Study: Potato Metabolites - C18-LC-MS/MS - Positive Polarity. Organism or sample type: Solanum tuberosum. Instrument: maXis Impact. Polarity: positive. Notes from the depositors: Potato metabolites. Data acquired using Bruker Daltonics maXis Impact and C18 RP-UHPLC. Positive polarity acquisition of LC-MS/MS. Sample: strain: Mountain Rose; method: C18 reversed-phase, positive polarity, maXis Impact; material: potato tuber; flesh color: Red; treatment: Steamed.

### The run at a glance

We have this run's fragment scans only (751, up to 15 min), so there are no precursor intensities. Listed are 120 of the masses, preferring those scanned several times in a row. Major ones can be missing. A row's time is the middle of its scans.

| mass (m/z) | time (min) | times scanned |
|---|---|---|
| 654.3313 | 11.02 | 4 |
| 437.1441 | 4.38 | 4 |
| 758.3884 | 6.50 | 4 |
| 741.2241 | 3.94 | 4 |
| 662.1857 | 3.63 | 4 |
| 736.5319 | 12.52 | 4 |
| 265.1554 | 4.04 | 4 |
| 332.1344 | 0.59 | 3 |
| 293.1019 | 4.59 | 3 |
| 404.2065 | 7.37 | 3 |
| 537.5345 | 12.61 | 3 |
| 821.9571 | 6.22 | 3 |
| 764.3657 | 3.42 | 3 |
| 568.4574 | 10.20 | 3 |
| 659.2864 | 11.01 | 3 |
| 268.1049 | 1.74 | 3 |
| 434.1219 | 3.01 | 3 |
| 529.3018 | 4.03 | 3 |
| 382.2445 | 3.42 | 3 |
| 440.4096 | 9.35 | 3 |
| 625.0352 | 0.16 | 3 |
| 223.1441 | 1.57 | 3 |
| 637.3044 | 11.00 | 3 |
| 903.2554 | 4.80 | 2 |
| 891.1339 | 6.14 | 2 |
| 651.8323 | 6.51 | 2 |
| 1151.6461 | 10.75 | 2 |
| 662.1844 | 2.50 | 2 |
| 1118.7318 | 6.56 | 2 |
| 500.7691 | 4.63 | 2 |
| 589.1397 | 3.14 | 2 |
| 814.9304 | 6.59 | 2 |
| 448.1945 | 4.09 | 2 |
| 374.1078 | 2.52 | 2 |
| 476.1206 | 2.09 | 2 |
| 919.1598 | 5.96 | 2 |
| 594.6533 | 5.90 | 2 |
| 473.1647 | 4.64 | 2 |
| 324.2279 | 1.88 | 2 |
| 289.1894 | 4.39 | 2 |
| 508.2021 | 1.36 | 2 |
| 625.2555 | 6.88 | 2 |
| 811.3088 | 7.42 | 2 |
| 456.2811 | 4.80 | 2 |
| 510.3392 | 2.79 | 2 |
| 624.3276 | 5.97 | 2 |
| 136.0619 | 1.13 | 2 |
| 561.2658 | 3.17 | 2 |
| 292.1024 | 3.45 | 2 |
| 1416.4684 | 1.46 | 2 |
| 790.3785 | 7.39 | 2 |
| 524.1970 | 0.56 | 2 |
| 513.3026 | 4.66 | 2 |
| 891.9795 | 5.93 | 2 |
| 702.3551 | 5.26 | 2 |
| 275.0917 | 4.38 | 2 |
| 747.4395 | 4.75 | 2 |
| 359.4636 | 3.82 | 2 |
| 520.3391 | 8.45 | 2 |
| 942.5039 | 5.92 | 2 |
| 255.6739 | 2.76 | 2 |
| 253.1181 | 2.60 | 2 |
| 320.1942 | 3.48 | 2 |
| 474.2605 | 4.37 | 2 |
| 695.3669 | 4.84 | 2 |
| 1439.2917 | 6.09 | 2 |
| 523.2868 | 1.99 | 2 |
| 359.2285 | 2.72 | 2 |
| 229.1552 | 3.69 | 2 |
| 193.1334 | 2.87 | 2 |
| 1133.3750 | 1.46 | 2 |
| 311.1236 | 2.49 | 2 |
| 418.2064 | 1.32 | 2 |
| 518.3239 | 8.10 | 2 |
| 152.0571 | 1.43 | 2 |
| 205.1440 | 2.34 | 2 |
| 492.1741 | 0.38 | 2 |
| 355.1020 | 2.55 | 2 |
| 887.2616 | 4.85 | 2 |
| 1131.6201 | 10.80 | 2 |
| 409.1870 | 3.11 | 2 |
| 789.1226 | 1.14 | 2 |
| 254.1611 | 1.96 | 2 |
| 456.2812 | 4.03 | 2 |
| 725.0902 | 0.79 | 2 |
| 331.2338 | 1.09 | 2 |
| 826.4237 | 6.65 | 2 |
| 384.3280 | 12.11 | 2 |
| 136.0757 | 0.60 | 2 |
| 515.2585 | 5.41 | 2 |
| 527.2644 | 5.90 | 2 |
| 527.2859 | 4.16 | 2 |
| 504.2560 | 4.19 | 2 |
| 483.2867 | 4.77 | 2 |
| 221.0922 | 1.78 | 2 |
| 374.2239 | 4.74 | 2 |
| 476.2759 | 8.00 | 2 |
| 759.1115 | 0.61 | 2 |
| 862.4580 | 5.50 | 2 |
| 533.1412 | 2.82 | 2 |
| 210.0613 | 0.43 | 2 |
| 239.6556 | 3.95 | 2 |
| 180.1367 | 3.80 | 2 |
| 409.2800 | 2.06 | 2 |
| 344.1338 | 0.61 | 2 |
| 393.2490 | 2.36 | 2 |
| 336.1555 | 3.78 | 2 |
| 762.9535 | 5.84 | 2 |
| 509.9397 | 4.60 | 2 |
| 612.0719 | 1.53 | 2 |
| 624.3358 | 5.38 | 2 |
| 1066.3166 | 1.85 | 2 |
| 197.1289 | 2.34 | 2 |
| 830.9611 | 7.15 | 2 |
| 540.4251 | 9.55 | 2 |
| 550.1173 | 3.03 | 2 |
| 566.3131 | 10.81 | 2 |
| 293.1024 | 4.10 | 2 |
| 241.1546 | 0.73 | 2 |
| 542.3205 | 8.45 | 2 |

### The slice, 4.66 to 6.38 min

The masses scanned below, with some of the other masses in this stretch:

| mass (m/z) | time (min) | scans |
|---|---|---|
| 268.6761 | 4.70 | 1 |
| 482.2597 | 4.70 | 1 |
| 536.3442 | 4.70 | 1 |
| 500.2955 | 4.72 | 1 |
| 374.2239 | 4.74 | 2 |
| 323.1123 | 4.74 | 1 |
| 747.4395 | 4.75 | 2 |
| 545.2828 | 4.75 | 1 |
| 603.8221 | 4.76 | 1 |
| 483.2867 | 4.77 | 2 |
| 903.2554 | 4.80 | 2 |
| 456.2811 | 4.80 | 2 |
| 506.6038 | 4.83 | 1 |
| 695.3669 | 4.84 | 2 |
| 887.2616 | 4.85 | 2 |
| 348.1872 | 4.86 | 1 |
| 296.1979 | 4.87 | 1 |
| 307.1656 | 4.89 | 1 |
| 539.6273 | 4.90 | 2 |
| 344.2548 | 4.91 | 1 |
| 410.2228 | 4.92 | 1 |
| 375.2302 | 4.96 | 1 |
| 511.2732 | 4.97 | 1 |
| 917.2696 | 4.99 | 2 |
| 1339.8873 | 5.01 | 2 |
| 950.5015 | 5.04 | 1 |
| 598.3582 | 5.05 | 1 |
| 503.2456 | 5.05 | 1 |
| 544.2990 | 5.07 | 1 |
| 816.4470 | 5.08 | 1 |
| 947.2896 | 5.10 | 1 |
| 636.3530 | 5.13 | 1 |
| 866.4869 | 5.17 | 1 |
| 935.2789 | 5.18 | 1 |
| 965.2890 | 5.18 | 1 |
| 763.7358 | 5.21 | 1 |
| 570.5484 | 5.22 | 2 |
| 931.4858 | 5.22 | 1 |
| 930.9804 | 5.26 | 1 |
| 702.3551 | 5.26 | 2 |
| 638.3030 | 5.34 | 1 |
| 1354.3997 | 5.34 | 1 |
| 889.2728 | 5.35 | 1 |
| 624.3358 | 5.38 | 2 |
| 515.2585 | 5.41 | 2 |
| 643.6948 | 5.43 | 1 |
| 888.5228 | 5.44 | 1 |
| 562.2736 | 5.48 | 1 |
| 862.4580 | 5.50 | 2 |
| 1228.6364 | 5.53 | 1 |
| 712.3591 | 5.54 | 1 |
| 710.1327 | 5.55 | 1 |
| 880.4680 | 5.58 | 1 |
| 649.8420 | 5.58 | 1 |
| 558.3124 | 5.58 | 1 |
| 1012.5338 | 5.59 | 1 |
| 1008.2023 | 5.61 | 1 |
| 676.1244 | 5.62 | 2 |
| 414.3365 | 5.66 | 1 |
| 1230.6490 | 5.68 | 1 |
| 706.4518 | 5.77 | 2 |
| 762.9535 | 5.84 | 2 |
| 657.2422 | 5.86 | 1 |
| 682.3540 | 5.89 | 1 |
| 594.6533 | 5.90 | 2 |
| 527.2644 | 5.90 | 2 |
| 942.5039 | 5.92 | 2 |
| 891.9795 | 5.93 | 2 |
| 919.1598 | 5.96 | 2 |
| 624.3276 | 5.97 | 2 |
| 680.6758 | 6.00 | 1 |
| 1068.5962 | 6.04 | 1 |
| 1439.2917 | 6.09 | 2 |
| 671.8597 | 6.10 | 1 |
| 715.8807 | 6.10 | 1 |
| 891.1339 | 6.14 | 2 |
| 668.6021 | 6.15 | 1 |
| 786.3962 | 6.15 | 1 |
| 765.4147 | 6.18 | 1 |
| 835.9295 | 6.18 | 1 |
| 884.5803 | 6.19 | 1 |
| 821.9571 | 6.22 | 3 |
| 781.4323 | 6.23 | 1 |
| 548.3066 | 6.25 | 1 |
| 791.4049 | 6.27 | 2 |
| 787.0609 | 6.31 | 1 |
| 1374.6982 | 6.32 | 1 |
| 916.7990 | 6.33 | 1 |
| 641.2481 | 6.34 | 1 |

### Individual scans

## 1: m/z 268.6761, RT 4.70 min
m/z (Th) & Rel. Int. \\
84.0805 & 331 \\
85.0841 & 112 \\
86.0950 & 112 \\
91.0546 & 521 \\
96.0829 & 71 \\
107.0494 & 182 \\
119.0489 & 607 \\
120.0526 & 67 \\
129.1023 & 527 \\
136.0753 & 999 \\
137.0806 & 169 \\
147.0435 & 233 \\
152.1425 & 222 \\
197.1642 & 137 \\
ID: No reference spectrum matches. No formula scored well.

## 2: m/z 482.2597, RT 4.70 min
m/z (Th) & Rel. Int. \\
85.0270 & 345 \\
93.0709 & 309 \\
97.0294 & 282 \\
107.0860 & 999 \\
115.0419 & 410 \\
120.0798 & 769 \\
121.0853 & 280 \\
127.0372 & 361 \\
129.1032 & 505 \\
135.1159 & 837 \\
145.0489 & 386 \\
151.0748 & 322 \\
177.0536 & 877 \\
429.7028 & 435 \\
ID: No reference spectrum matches. No formula scored well. Small ions: 107.0860 C8H11+, 97.0294 C5H5O2+, 93.0709 C7H9+.

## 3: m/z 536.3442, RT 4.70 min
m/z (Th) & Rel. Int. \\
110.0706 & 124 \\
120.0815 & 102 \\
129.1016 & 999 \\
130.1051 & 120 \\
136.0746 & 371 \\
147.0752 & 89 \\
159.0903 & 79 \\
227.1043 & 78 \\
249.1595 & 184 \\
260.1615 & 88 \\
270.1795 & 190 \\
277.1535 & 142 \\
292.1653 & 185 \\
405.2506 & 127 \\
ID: Likely formula C27H45N5O6 ([M+H]+, ion C27H46N5O6+). Estimated probability 0.80.
Assigned peaks:
m/z 110.0706 C5H8N3+
m/z 249.1595 C14H21N2O2+
m/z 260.1615 C11H22N3O4+
m/z 270.1795 C13H24N3O3+
m/z 292.1653 C15H22N3O3+
m/z 405.2506 C21H33N4O4+

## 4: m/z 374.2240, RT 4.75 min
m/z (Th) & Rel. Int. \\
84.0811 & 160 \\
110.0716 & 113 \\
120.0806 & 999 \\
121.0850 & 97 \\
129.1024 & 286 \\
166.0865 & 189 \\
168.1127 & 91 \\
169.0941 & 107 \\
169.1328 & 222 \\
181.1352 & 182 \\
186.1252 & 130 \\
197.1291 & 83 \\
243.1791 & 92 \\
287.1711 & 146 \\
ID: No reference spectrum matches. No formula scored well. Small ions: 84.0811 C5H10N+.

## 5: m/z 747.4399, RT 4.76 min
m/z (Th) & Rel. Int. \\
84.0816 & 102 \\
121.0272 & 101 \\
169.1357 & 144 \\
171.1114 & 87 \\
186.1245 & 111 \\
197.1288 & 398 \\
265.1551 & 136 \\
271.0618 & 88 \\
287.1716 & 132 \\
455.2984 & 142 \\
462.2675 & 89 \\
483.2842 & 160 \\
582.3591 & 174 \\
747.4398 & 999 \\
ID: Likely formula C36H58N8O9 ([M+H]+, ion C36H59N8O9+). This scan alone may not settle the call. Estimated probability 0.88.
Assigned peaks:
m/z 84.0816 C5H10N+
m/z 121.0272 C5H3N3O+•
m/z 186.1245 C8H16N3O2+
m/z 197.1288 C10H17N2O2+
m/z 265.1551 C14H21N2O3+
m/z 747.4398 precursor

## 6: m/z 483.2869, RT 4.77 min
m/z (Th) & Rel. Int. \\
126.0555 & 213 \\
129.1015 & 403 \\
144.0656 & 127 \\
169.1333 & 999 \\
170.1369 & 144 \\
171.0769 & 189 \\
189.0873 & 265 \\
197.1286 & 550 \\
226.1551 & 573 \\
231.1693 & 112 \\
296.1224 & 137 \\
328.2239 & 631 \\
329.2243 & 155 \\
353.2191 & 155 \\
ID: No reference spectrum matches. No formula scored well. Small ions: 144.0656 C6H10NO3+, 126.0555 C6H8NO2+.

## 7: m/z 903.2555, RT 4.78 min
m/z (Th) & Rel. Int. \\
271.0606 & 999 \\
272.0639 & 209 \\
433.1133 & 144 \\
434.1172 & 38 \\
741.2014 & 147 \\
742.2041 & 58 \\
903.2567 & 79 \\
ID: Likely formula C42H47O22 ([M]+, ion C42H47O22+). Estimated probability 0.92. Class: Flavonoids.
Assigned peaks:
m/z 271.0606 C15H11O5+
m/z 433.1133 C21H21O10+
m/z 741.2014 C36H37O17+
m/z 903.2567 precursor
Ranked candidates:
O=C(C=Cc1ccc(O)cc1)OCC1OC(Oc2cc3c(OC4OC(CO)C(O)C(O)C4O)cc(=O)cc-3oc2-c2ccc(O)cc2)C(OC2OC(CO)C(O)C(O)C2O)C(O)C1O as [M+H]+ 0.05
O=C(C=Cc1ccc(O)cc1)OCC1OC(OC2C(Oc3cc4c(OC5OC(CO)C(O)C(O)C5O)cc(O)cc4[o+]c3-c3ccc(O)cc3)OC(CO)C(O)C2O)C(O)C(O)C1O as [M]+ 0.05
other 0.90

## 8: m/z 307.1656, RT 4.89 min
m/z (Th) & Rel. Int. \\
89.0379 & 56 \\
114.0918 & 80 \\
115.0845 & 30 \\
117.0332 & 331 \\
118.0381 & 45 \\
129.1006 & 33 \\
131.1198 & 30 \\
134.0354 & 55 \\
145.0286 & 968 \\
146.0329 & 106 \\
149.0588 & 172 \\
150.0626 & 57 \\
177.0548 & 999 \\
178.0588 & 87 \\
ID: C16H22N2O4, seen as [M+H]+. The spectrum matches N-(4-acetamidobutyl)-3-(4-hydroxy-3-methoxyphenyl)prop-2-enamide, O=C(C)NCCCCNC(=O)C=Cc1ccc(O)c(OC)c1 (MSI level 2).
Assigned peaks:
m/z 89.0379 C7H5+
m/z 114.0918 C6H12NO+
m/z 117.0332 C8H5O+
m/z 145.0286 C9H5O2+
m/z 149.0588 C9H9O2+
m/z 177.0548 C10H9O3+ feruloyl acylium

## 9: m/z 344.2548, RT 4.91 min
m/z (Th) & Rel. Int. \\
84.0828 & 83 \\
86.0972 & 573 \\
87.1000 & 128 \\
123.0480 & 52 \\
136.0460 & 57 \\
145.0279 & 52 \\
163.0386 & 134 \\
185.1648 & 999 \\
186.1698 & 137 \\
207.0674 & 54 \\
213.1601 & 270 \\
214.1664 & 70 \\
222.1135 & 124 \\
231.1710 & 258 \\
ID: Likely formula C17H33N3O4 ([M+H]+, ion C17H34N3O4+). Estimated probability 0.93.
Assigned peaks:
m/z 86.0972 C5H12N+
m/z 145.0279 C9H5O2+
m/z 163.0386 C9H7O3+
m/z 185.1648 C10H21N2O+
m/z 213.1601 C11H21N2O2+
m/z 231.1710 C11H23N2O3+

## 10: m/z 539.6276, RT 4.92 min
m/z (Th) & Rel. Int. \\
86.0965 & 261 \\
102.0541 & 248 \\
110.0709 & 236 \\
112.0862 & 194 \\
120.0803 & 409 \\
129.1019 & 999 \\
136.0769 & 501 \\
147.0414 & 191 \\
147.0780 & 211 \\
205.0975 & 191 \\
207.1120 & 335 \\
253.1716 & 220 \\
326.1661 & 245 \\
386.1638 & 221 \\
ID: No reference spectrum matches. No formula scored well. Small ions: 102.0541 C4H8NO2+, 86.0965 C5H12N+.

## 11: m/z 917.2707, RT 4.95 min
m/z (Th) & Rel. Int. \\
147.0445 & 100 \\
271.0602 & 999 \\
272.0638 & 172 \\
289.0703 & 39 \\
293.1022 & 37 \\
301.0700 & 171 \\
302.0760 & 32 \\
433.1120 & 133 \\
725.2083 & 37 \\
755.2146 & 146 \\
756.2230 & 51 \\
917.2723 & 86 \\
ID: Likely formula C43H49O22 ([M]+, ion C43H49O22+). Estimated probability 0.85.
Assigned peaks:
m/z 147.0445 C9H7O2+
m/z 271.0602 C15H11O5+
m/z 301.0700 C16H13O6+
m/z 433.1120 C21H21O10+
m/z 755.2146 C37H39O17+
m/z 917.2723 precursor
Ranked candidates for C43H49O22 [M]+:
Pelargonidin 3-(4'''-feruloylrutinoside)-5-glucoside, COc1cc(C=CC(=O)OC2C(C)OC(OCC3OC(Oc4cc5c(OC6OC(CO)C(O)C(O)C6O)cc(O)cc5[o+]c4-c4ccc(O)cc4)C(O)C(O)C3O)C(O)C2O)ccc1O 0.27
other 0.73

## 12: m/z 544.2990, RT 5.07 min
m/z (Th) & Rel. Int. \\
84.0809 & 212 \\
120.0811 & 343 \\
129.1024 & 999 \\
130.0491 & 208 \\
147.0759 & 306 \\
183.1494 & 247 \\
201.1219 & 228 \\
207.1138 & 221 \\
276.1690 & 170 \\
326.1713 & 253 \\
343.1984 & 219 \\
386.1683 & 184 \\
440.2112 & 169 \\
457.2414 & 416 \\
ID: Ion formula probably C24H42N5O9+. This spectrum alone may not be enough to confirm it. Estimated probability 0.54.
Assigned peaks:
m/z 84.0809 C5H10N+
m/z 130.0491 C5H8NO3+
m/z 147.0759 C5H11N2O3+
m/z 183.1494 C10H19N2O+
m/z 207.1138 C11H15N2O2+
m/z 276.1690 C15H22N3O2+
m/z 326.1713 C15H24N3O5+
m/z 386.1683 C15H24N5O7+
m/z 440.2112 C19H30N5O7+
Ranked candidates for C24H41N5O9 [M+H]+:
CC(C)CC(NC(=O)C(NC(=O)C1CCCN1C(=O)C(N)C(C)C)C(C)O)C(=O)NC(CC(=O)O)C(=O)O 0.18
other 0.82

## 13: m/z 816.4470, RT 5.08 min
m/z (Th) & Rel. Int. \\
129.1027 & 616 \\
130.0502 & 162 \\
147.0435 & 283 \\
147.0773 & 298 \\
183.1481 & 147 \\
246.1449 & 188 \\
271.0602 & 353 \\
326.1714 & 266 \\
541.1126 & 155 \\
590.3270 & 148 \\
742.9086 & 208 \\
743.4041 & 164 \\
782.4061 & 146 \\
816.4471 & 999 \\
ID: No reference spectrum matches. No formula scored well. Small ions: 130.0502 C5H8NO3+.

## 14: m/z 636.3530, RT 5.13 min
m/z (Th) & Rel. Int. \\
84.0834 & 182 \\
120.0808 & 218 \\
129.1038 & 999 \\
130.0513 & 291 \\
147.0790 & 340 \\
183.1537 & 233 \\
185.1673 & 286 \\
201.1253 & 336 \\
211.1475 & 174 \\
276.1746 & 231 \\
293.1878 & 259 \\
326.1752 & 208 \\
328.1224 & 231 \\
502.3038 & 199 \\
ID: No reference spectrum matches. No formula scored well.

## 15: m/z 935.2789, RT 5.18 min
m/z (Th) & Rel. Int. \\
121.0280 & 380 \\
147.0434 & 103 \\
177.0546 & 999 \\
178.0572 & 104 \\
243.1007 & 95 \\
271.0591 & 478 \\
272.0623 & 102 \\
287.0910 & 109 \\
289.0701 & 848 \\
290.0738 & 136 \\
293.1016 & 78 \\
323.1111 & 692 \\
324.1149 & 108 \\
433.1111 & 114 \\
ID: Likely formula C43H50O23 ([M+H]+, ion C43H51O23+). Estimated probability 0.90.
Assigned peaks:
m/z 121.0280 C7H5O2+
m/z 147.0434 C9H7O2+
m/z 177.0546 C10H9O3+
m/z 243.1007 C15H15O3+
m/z 271.0591 C15H11O5+
m/z 287.0910 C16H15O5+
m/z 289.0701 C15H13O6+
m/z 293.1016 C15H17O6+
m/z 323.1111 C16H19O7+
m/z 433.1111 C21H21O10+
Ranked candidates for C43H50O23 [M+H]+:
COc1cc(C=CC(=O)OC2C(C)OC(OCC3OC(OC4=C(c5ccc(O)c(O)c5)OC5=CC(O)C=C(OC6OC(CO)C(O)C(O)C6O)C5=C4)C(O)C(O)C3O)C(O)C2O)ccc1O (in silico) 0.16
other 0.84

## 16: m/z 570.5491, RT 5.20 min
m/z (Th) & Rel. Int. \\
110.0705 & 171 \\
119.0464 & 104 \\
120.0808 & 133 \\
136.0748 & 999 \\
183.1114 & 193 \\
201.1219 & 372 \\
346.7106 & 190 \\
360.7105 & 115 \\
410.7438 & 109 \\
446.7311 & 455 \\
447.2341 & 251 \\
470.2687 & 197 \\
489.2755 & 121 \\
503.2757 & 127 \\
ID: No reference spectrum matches. No formula scored well.

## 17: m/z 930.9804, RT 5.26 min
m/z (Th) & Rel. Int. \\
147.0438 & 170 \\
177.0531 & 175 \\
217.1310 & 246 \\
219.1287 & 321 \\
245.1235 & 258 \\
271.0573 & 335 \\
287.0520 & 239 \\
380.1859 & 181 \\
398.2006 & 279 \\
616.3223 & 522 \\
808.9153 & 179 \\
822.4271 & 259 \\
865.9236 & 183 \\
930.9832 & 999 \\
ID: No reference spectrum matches. No formula scored well.

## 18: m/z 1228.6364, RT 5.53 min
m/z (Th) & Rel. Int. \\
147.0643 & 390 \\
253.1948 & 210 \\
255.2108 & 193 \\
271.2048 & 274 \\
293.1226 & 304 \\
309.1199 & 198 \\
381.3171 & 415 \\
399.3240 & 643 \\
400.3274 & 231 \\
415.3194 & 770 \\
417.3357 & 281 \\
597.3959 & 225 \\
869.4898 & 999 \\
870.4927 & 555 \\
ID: The ion is C57H98NO27+. Estimated probability 0.93.
Assigned peaks:
m/z 147.0643 C6H11O4+
m/z 253.1948 C19H25+
m/z 255.2108 C19H27+
m/z 271.2048 C19H27O+
m/z 293.1226 C12H21O8+
m/z 309.1199 C12H21O9+
m/z 381.3171 C27H41O+
m/z 399.3240 C27H43O2+
m/z 415.3194 C27H43O3+
m/z 417.3357 C27H45O3+
m/z 870.4927 C37H76NO21+

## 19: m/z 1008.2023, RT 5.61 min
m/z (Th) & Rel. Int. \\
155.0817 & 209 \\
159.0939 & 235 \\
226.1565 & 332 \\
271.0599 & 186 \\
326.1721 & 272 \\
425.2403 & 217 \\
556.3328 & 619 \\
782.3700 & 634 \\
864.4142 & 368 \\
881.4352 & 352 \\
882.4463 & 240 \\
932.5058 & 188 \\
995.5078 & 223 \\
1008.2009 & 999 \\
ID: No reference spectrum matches. No formula scored well.

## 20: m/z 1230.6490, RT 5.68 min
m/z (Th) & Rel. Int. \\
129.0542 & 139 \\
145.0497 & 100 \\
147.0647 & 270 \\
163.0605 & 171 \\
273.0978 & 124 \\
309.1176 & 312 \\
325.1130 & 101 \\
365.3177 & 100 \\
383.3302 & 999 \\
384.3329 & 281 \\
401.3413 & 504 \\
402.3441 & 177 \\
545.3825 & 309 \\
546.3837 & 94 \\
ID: Likely formula C57H96O27 ([M+NH4]+, ion C57H100NO27+). Estimated probability 0.94. Class: Steroids and steroid derivatives.
Assigned peaks:
m/z 129.0542 C6H9O3+
m/z 145.0497 C6H9O4+
m/z 147.0647 C6H11O4+
m/z 163.0605 C6H11O5+
m/z 273.0978 C12H17O7+
m/z 309.1176 C12H21O9+
m/z 325.1130 C12H21O10+
m/z 365.3177 C27H41+
m/z 383.3302 C27H43O+
m/z 401.3413 C27H45O2+

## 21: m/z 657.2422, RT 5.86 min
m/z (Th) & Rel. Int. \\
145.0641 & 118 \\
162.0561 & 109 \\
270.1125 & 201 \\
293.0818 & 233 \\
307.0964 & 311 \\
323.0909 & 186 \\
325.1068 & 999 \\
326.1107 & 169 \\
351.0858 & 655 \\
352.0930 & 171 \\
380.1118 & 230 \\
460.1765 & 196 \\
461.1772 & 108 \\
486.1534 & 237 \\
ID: Likely formula C36H36N2O10 ([M+H]+, ion C36H37N2O10+). Estimated probability 0.98.
Assigned peaks:
m/z 145.0641 C10H9O+
m/z 162.0561 C9H8NO2+
m/z 270.1125 C16H16NO3+
m/z 293.0818 C18H13O4+
m/z 307.0964 C19H15O4+
m/z 323.0909 C19H15O5+
m/z 325.1068 C19H17O5+
m/z 351.0858 C20H15O6+
m/z 352.0930 C20H16O6+•
m/z 380.1118 C21H18NO6+
m/z 460.1765 C27H26NO6+
m/z 486.1534 C28H24NO7+
Ranked candidates for C36H36N2O10 [M+H]+:
COc1cc(C2Oc3c(OC)cc(C=CC(=O)NCC(O)c4ccc(O)cc4)cc3C2C(=O)NCC(O)c2ccc(O)cc2)ccc1O (in silico) 0.20
other 0.80

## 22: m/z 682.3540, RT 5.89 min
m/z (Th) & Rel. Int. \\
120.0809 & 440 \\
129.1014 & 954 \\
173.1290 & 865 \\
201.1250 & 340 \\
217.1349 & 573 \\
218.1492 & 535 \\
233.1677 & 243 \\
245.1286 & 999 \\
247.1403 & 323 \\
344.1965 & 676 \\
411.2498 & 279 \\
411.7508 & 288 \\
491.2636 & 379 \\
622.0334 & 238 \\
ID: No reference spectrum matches. No formula scored well.

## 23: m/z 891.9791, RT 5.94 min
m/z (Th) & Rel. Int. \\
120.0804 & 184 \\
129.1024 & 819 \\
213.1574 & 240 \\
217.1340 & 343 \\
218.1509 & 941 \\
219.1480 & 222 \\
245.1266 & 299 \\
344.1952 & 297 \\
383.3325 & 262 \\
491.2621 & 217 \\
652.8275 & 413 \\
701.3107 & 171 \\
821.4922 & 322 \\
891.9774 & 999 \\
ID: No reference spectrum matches. No formula scored well.

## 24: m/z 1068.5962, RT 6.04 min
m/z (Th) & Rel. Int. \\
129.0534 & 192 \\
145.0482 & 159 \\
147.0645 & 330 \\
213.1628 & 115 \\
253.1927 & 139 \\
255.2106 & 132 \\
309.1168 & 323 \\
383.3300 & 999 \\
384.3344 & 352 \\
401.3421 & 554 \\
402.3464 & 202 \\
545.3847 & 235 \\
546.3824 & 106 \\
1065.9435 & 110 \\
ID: Likely formula C51H86O22 ([M+NH4]+, ion C51H90NO22+). Estimated probability 0.95.
Assigned peaks:
m/z 147.0645 C6H11O4+
m/z 213.1628 C16H21+
m/z 255.2106 C19H27+
m/z 309.1168 C12H21O9+
m/z 383.3300 C27H43O+
m/z 401.3421 C27H45O2+

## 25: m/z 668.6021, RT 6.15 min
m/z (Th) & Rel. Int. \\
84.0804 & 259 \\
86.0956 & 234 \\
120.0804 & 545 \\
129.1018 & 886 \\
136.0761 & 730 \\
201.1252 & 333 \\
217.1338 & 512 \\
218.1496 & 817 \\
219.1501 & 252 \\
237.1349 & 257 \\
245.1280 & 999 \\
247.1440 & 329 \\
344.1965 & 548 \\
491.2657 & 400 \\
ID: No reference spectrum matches. No formula scored well. Small ions: 86.0956 C5H12N+, 84.0804 C5H10N+.

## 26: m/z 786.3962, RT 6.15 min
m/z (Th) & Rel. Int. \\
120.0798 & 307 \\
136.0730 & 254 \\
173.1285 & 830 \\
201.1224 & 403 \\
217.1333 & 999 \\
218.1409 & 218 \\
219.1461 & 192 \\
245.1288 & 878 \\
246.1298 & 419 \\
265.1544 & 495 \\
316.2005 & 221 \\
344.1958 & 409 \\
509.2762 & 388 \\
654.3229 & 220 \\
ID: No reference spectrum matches. No formula scored well.

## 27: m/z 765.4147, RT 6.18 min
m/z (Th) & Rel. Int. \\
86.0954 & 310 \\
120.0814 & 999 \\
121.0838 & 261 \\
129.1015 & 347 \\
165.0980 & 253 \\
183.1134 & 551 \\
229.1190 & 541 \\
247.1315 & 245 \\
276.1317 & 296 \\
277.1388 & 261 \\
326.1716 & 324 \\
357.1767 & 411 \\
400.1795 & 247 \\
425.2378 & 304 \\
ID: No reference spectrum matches. No formula scored well. Small ions: 86.0954 C5H12N+.

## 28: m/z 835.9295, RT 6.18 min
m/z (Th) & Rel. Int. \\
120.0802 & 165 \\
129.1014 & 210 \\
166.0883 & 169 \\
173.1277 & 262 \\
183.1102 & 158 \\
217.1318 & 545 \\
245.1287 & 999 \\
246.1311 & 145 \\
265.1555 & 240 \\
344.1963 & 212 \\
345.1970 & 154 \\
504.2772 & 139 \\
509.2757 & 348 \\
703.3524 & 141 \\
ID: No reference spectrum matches. No formula scored well.

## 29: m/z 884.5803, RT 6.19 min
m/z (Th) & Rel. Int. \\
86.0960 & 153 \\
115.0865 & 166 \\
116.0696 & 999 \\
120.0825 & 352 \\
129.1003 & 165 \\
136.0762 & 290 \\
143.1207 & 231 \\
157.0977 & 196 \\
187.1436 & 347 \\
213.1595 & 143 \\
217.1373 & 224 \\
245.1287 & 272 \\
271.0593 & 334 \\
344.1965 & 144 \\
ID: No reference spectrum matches. No formula scored well. Small ions: 136.0762 C8H10NO+, 116.0696 C5H10NO2+, 115.0865 C5H11N2O+, 86.0960 C5H12N+.

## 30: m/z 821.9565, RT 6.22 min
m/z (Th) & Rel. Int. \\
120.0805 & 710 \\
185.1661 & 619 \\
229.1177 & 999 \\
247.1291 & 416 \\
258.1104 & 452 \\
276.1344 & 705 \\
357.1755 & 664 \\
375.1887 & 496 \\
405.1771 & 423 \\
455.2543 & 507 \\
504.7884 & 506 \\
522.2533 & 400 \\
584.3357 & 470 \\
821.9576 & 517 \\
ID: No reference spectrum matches. No formula scored well.

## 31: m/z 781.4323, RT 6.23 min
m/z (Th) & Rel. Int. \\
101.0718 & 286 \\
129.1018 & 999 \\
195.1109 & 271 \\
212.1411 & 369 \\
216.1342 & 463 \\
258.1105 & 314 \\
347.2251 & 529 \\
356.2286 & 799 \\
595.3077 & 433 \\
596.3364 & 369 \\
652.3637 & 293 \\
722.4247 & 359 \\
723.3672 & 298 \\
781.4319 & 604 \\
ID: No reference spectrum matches. No formula scored well. Small ions: 101.0718 C4H9N2O+.

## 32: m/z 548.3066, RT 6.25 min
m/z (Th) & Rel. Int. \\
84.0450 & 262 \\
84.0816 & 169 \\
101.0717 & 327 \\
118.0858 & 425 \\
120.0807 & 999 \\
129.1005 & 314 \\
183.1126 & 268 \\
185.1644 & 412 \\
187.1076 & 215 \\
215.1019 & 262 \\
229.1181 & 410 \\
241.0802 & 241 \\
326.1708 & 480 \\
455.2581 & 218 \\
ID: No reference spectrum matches. No formula scored well. Small ions: 118.0858 C5H12NO2+, 101.0717 C4H9N2O+, 84.0816 C5H10N+, 84.0450 C4H6NO+.

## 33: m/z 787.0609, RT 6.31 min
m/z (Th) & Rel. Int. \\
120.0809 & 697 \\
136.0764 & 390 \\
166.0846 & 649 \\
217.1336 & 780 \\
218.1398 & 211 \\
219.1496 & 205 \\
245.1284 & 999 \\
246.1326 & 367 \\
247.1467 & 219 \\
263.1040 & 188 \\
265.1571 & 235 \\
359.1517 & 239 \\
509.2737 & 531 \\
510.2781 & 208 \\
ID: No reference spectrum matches. No formula scored well. Small ions: 136.0764 C8H10NO+.

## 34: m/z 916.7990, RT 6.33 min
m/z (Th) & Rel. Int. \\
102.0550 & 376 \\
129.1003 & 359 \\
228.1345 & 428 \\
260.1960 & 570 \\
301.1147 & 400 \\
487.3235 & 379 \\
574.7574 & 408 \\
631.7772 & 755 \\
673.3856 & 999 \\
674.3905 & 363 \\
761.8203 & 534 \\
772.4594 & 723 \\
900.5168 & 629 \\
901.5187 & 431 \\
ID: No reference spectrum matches. No formula scored well. Small ions: 102.0550 C4H8NO2+.

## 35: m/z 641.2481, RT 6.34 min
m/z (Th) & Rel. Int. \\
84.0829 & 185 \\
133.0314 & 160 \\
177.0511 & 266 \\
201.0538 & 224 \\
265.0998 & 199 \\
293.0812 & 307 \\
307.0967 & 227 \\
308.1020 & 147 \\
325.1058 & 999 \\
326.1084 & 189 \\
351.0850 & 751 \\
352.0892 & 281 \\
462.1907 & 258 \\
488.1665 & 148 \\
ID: Likely formula C36H36N2O9 ([M+H]+, ion C36H37N2O9+). Estimated probability 0.88.
Assigned peaks:
m/z 177.0511 C5H9N2O5+
m/z 201.0538 C12H9O3+
m/z 265.0998 C21H13+
m/z 293.0812 C18H13O4+
m/z 307.0967 C19H15O4+
m/z 308.1020 C14H16N2O6+•
m/z 325.1058 C19H17O5+
m/z 351.0850 C20H15O6+
m/z 462.1907 C27H28NO6+
Ranked candidates for C36H36N2O9 [M+H]+:
COc1cc(C2Oc3c(OC)cc(C=CC(=O)NCCc4ccc(O)cc4)cc3C2C(=O)NCC(O)c2ccc(O)cc2)ccc1O (in silico) 0.08
COc1cc(C2Oc3c(OC)cc(C=CC(=O)NCC(O)c4ccc(O)cc4)cc3C2C(=O)NCCc2ccc(O)cc2)ccc1O (in silico) 0.06
COc1cc(C2Oc3c(OC)cc(C=CC(=O)NCCc4ccc(O)cc4)cc3C2C(=O)NCCc2ccc(O)c(O)c2)ccc1O (in silico) 0.03
other 0.83

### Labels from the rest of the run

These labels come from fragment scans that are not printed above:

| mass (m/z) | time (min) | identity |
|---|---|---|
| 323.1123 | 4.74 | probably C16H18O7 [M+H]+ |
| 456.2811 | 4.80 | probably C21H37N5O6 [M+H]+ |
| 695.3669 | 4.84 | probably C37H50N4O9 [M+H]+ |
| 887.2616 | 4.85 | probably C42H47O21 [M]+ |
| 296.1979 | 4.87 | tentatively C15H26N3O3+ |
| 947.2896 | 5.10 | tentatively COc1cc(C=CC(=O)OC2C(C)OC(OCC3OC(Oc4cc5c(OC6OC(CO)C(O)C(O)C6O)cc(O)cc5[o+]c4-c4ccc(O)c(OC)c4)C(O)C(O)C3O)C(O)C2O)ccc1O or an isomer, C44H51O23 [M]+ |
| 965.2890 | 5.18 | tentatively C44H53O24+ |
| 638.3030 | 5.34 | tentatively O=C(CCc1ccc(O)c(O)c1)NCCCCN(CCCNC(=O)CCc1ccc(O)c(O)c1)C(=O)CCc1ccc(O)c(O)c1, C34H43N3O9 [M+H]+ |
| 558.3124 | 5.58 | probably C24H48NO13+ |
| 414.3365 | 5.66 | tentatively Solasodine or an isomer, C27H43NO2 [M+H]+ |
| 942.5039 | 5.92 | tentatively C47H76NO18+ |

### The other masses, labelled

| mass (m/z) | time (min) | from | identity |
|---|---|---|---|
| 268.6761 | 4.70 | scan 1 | not assigned |
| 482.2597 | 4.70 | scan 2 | not assigned |
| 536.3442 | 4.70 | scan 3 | probably C27H45N5O6 [M+H]+ |
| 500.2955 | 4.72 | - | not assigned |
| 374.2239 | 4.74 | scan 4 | not assigned |
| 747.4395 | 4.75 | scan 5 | probably C36H58N8O9 [M+H]+ |
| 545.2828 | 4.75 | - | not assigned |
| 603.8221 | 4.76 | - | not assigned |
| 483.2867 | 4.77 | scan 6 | not assigned |
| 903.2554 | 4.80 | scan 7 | probably C42H47O22 [M]+ |
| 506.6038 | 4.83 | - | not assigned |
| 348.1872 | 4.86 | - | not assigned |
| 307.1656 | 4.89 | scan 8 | putatively N-(4-acetamidobutyl)-3-(4-hydroxy-3-methoxyphenyl)prop-2-enamide, C16H22N2O4 [M+H]+ |
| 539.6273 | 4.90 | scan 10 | not assigned |
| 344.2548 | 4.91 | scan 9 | probably C17H33N3O4 [M+H]+ |
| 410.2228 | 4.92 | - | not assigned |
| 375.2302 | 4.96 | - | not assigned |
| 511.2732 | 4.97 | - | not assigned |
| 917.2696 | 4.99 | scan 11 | probably C43H49O22 [M]+ |
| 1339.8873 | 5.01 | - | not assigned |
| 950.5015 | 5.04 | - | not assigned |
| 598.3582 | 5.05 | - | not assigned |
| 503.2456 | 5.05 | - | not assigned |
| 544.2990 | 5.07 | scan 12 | tentatively C24H42N5O9+ |
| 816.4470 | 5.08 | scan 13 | not assigned |
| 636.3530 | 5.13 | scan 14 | not assigned |
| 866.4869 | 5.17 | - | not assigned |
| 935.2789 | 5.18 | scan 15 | probably C43H50O23 [M+H]+ |
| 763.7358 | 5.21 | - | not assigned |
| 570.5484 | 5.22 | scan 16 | not assigned |
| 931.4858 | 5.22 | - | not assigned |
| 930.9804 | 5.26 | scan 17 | not assigned |
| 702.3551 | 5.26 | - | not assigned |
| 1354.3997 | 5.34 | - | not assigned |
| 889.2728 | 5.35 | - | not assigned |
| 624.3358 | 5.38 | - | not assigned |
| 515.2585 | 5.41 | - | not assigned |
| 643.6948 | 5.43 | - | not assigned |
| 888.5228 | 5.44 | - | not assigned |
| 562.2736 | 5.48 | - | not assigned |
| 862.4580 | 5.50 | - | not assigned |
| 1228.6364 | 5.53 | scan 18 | C57H98NO27+ |
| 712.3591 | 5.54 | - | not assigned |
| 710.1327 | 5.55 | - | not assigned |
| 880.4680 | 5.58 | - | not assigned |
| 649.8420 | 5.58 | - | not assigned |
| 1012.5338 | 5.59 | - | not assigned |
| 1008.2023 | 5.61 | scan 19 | not assigned |
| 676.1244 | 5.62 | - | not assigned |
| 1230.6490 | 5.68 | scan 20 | probably C57H96O27 [M+NH4]+ |
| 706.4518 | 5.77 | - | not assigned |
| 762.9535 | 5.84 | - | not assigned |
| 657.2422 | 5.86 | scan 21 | probably C36H36N2O10 [M+H]+ |
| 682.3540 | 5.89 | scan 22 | not assigned |
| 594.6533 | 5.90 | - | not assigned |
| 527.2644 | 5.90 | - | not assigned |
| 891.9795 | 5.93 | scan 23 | not assigned |
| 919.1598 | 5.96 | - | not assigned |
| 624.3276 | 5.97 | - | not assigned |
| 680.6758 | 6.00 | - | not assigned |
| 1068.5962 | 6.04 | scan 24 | probably C51H86O22 [M+NH4]+ |
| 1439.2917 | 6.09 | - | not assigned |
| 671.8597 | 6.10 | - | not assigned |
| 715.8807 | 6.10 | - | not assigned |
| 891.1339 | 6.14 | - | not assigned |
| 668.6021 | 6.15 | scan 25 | not assigned |
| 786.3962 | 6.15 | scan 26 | not assigned |
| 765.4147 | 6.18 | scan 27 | not assigned |
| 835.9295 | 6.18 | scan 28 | not assigned |
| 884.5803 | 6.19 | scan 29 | not assigned |
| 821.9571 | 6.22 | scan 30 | not assigned |
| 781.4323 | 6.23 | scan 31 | not assigned |
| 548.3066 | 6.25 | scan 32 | not assigned |
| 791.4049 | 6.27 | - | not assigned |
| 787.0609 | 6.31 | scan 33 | not assigned |
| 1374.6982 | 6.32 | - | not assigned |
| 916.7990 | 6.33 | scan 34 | not assigned |
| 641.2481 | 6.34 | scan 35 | probably C36H36N2O9 [M+H]+ |